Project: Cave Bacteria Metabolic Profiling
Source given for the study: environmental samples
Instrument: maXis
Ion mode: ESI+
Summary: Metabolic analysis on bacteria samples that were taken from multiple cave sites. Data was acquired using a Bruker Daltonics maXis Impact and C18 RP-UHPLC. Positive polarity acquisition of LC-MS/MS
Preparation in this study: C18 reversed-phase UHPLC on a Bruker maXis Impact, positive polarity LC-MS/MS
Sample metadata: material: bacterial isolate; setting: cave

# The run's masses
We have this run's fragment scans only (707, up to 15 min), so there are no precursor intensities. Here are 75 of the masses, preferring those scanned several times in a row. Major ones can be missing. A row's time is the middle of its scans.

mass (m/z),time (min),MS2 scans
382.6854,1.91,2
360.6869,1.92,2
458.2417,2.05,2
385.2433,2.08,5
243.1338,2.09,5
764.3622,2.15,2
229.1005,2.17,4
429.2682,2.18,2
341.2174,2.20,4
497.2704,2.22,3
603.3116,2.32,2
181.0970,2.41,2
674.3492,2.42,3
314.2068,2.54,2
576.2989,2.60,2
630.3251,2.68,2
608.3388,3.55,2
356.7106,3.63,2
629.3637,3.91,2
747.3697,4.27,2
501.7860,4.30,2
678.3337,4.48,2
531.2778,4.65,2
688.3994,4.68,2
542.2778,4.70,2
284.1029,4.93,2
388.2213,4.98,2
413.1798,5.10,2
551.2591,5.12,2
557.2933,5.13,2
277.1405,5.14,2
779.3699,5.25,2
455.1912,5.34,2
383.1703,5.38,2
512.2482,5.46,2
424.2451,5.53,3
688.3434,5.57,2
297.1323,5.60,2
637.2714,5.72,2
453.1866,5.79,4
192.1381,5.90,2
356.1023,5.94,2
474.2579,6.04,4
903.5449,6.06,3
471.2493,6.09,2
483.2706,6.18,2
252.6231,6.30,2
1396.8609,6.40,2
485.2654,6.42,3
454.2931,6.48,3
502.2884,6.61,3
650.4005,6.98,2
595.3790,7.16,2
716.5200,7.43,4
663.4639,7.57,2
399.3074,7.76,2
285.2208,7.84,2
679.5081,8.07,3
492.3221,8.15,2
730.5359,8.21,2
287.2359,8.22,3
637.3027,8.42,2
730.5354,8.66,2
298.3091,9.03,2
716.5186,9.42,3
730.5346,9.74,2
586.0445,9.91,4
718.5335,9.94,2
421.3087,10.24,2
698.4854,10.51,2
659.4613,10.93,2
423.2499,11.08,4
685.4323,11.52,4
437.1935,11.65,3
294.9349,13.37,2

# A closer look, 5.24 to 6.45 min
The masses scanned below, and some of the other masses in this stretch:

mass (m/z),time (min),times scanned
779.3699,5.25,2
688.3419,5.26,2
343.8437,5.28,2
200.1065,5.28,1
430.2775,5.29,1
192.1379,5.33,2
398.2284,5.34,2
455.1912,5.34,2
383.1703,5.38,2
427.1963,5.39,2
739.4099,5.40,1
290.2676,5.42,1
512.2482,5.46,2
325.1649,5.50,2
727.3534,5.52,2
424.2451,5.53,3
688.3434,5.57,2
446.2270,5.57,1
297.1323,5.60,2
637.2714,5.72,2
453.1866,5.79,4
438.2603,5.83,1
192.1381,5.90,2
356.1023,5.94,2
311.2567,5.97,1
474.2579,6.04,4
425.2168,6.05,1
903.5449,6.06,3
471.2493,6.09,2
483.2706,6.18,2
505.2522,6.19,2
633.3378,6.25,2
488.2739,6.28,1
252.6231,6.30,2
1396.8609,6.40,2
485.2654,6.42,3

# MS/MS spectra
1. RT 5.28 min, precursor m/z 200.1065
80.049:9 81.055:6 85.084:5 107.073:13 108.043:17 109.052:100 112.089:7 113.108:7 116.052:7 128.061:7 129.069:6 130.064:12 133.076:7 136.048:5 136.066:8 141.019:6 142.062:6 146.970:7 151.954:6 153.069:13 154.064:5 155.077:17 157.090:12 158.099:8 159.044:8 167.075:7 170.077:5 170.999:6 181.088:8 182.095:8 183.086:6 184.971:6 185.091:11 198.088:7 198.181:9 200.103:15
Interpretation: Likely formula C13H13NO ([M+H]+, ion C13H14NO+).
Peak formulas, by exact mass: 80.049 C5H6N+ (C8H8O lost); 108.043 C6H6NO+ (C7H8 lost); 129.069 C10H9+ (C3H5NO lost); 130.064 C9H8N+ (C4H6O lost); 153.069 C12H9+ (CH5NO lost); 154.064 C11H8N+ (C2H6O lost); 182.095 C13H12N+ (H2O lost)

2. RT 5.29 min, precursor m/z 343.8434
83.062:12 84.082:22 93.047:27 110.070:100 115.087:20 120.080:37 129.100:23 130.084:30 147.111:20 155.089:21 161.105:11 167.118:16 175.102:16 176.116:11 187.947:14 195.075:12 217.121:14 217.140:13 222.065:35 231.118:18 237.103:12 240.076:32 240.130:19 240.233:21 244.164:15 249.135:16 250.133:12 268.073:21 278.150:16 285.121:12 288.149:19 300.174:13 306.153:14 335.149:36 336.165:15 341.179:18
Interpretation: By mass alone: 115.087 C5H11N2O+, 84.082 C5H10N+, 83.062 C4H7N2+. Possible markers: 84.082 (lysine or pipecolate immonium). Formula: undetermined. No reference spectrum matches.

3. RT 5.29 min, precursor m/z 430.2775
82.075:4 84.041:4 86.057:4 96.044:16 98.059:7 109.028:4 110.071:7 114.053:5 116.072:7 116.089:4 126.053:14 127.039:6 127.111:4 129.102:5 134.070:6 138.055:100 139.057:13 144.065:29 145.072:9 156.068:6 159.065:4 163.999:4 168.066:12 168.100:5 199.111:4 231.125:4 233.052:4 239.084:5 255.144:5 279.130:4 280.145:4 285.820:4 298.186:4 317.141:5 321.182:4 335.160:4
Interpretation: Ion formula C22H40NO7+; adduct and structure open. Class: Organooxygen compounds. A better scan would help confirm this.
Peak formulas, by exact mass: 96.044 C5H6NO+; 98.059 C5H8NO+; 109.028 C6H5O2+; 116.072 C5H10NO2+; 127.039 C6H7O3+; 127.111 C8H15O+; 138.055 C7H8NO2+; 144.065 C6H10NO3+; 159.065 C7H11O4+; 168.066 C8H10NO3+; 199.111 C14H15O+; 255.144 C10H23O7+ (C12H17N lost); 298.186 C12H28NO7+ (C10H12 lost)

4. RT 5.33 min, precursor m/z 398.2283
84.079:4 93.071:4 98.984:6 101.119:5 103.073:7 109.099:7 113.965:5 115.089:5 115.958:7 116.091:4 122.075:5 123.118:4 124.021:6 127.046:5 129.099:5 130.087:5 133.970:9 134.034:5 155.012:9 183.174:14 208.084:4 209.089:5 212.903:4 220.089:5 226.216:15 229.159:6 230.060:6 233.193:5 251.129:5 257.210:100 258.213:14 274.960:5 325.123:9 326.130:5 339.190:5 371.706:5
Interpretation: Fragments are those of a lysophosphatidylethanolamine. Mass fits LPE 12:0, C17H36NO7P, as [M+H]+.
Peak formulas, by exact mass: 93.071 C7H9+; 98.984 H4O4P+; 123.118 C9H15+; 130.087 C6H12NO2+; 183.174 C12H23O+; 226.216 C14H28NO+ (C3H9O6P lost); 229.159 C16H21O+; 233.193 C16H25O+; 251.129 C14H19O4+; 257.210 C15H29O3+ (C2H8NO4P lost); 339.190 C15H32O6P+ (C2H5NO lost)

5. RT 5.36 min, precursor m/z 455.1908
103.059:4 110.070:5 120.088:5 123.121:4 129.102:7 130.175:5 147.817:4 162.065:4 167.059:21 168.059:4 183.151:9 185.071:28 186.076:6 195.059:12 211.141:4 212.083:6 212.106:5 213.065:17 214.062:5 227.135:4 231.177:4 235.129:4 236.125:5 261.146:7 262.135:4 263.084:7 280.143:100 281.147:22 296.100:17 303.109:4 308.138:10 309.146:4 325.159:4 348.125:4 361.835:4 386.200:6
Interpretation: Candidate ion formulas, none certain: C23H27N4O6+ 0.09. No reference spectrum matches.

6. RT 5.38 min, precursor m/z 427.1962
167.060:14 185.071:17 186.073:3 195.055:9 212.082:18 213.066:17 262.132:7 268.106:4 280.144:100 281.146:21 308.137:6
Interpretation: [M+H]+ of C22H26N4O5; a weak lead is CCC(C)C(NC(=O)c1cc2c(cn1)[nH]c1ccccc12)C(=O)NC(C(=O)O)C(C)O or something close to it. Class: Carboxylic acids and derivatives.
Peak formulas, by exact mass: 167.060 C11H7N2+; 185.071 C11H9N2O+; 195.055 C12H7N2O+; 212.082 C12H10N3O+; 213.066 C12H9N2O2+; 262.132 C17H16N3+ (C5H11NO5 lost); 280.144 C17H18N3O+ (C5H9NO4 lost)

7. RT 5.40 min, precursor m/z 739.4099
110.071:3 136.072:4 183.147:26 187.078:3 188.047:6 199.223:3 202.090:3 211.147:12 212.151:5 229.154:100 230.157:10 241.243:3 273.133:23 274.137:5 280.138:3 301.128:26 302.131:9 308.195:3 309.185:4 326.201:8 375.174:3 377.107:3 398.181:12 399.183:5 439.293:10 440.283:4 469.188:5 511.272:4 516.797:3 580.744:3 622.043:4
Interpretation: Best ion formula, uncertain: C37H55N8O8+.
Peak formulas, by exact mass: 211.147 C16H19+

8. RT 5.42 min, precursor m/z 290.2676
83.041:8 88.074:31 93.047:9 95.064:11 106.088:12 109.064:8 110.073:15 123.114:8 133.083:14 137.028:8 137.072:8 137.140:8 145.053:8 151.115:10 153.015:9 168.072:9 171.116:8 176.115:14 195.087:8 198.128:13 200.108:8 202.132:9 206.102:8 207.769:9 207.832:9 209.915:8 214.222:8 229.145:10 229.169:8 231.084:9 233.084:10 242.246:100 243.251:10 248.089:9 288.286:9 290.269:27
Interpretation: Best ion formula, uncertain: C16H36NO3+. A better scan would help confirm this.
Peak formulas, by exact mass: 88.074 C4H10NO+; 106.088 C4H12NO2+ (C12H24O lost); 109.064 C7H9O+; 242.246 C15H32NO+ (CH4O2 lost); 290.269 precursor

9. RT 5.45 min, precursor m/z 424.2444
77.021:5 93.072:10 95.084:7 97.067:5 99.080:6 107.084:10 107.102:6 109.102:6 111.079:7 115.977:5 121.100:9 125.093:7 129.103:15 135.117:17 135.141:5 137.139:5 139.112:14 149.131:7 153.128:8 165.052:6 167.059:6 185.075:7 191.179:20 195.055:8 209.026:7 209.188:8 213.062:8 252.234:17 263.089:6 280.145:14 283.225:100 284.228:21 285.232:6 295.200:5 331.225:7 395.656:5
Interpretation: Fragments are those of a lysophosphatidylethanolamine. Mass fits LPE 14:1, C19H38NO7P, as [M+H]+.
Peak formulas, by exact mass: 95.084 C7H11+; 97.067 C6H9O+; 99.080 C6H11O+; 107.084 C8H11+; 109.102 C8H13+; 121.100 C9H13+; 135.117 C10H15+; 139.112 C9H15O+; 149.131 C11H17+; 153.128 C10H17O+; 191.179 C14H23+; 209.188 C14H25O+; 252.234 C16H30NO+ (C3H9O6P lost); 283.225 C17H31O3+ (C2H8NO4P lost)

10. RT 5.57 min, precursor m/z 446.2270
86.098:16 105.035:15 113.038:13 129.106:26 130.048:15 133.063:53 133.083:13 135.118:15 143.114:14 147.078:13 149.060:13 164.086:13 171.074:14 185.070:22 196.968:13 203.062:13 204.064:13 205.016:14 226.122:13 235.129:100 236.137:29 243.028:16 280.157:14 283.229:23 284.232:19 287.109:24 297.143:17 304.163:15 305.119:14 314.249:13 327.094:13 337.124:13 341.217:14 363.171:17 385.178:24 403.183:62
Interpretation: Elutes with scan 9, and together they fit one molecule, C19H38NO7P, as [M+H]+ there and [M+Na]+ here. A weak lead: LPE 14:1, C19H38NO7P, [M+Na]+. A better scan would help confirm this.
Peak formulas, by exact mass: 86.098 C5H12N+; 105.035 C7H5O+; 133.063 C7H10NaO+; 135.118 C10H15+; 147.078 C8H12NaO+; 149.060 C9H9O2+; 235.129 C12H20NaO3+; 283.229 C17H31O3+ (C2H7NNaO4P lost); 304.163 C12H28NNaO4P+ (C7H10O3 lost); 385.178 C17H31NaO6P+ (C2H7NO lost); 403.183 C17H33NaO7P+ (C2H5N lost)

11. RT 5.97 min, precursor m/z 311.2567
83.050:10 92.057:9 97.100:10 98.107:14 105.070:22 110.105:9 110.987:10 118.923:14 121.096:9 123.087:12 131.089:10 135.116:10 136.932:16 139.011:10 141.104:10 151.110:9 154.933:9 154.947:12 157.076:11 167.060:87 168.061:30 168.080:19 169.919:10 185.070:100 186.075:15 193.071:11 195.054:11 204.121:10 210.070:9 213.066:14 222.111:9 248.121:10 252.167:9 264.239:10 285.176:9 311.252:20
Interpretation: By mass alone: 97.100 C7H13+. Formula: undetermined. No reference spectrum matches.

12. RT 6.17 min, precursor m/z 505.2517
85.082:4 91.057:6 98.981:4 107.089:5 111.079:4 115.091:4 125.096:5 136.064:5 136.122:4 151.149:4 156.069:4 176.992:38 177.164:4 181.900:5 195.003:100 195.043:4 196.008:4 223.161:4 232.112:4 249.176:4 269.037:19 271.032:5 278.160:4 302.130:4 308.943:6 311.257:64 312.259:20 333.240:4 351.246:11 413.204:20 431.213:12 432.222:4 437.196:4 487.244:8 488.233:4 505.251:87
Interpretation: Lipid LPG 16:1 (C22H43O9P, [M+Na]+); chains and positions are not fixed.
Peak formulas, by exact mass: 125.096 C8H13O+; 176.992 C3H7NaO5P+; 195.003 C3H9NaO6P+; 431.213 C19H37NaO7P+ (C3H6O2 lost); 487.244 C22H41NaO8P+ (H2O lost); 505.251 precursor

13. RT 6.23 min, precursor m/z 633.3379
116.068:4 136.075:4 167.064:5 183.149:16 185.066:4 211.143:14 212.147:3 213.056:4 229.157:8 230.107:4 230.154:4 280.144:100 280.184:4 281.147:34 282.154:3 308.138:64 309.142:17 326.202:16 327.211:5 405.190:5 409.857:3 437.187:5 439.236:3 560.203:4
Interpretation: Best ion formula, uncertain: C27H49N6O11+. The call may need more than this one scan.
Peak formulas, by exact mass: 136.075 C8H10NO+; 183.149 C10H19N2O+; 230.154 C15H20NO+; 280.144 C17H18N3O+; 326.202 C11H28N5O6+; 437.187 C16H29N4O10+ (C11H20N2O lost)

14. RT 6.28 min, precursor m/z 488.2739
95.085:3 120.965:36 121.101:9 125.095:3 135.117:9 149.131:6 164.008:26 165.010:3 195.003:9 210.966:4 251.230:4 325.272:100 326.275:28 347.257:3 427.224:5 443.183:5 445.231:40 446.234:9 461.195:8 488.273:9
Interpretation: Likely formula C22H44NO7P ([M+Na]+, ion C22H44NNaO7P+). Class: Glycerophospholipids.
Peak formulas, by exact mass: 121.101 C9H13+; 135.117 C10H15+; 164.008 C2H8NNaO4P+; 195.003 C3H9NaO6P+; 427.224 C20H37NaO6P+ (C2H7NO lost); 445.231 C20H39NaO7P+ (C2H5N lost); 488.273 precursor

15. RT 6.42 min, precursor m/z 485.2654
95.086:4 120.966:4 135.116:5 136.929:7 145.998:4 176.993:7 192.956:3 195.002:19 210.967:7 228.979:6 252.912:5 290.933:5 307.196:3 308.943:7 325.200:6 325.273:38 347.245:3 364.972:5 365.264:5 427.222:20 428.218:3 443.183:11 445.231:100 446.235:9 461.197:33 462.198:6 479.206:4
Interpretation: Best ion formula, uncertain: C23H43NaO7P+. Another ion of the same compound would help confirm this.
Peak formulas, by exact mass: 95.086 C7H11+

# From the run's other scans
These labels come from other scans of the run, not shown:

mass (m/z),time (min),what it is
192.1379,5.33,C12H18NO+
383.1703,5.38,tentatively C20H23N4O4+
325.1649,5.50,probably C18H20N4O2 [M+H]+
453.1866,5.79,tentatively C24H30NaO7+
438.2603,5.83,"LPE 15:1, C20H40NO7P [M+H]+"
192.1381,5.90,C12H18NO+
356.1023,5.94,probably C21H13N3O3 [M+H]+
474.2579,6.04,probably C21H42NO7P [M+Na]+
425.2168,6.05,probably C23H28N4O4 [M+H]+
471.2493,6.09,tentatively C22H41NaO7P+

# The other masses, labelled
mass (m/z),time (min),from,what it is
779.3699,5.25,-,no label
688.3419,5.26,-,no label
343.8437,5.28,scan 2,no label
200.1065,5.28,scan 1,probably C13H13NO [M+H]+
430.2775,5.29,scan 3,probably C22H40NO7+
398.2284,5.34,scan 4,"LPE 12:0, C17H36NO7P [M+H]+"
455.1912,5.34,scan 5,no label
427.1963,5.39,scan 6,"tentatively CCC(C)C(NC(=O)c1cc2c(cn1)[nH]c1ccccc12)C(=O)NC(C(=O)O)C(C)O or an isomer, C22H26N4O5 [M+H]+"
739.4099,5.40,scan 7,tentatively C37H55N8O8+
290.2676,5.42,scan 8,tentatively C16H36NO3+
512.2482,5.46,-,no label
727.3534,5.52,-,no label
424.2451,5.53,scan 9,"LPE 14:1, C19H38NO7P [M+H]+"
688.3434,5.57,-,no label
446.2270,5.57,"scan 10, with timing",probably [M+Na]+ of the molecule that gives 424.2451 (LPE 14:1)
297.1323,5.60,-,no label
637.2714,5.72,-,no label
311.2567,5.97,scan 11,no label
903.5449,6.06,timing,probably [2M+H]+ of the molecule that gives 474.2579 (C21H42NO7P)
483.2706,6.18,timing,probably [M+H]+ of the molecule that gives 505.2522 (LPG 16:1)
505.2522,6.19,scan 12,"LPG 16:1, C22H43O9P [M+Na]+"
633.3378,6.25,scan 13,tentatively C27H49N6O11+
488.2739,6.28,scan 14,probably C22H44NO7P [M+Na]+
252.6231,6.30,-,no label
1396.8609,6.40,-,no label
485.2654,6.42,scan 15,tentatively C23H43NaO7P+

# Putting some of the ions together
- At 5.53 min, 2 masses probably come from one molecule, LPE 14:1 (C19H38NO7P): 424.2451 [M+H]+ and 446.2270 [M+Na]+.
- At 6.04 min, 2 masses probably come from one molecule, C21H42NO7P: 474.2579 [M+Na]+ and 903.5449 [2M+H]+.
- At 6.19 min, 2 masses probably come from one molecule, LPG 16:1 (C22H43O9P): 505.2522 [M+Na]+ and 483.2706 [M+H]+.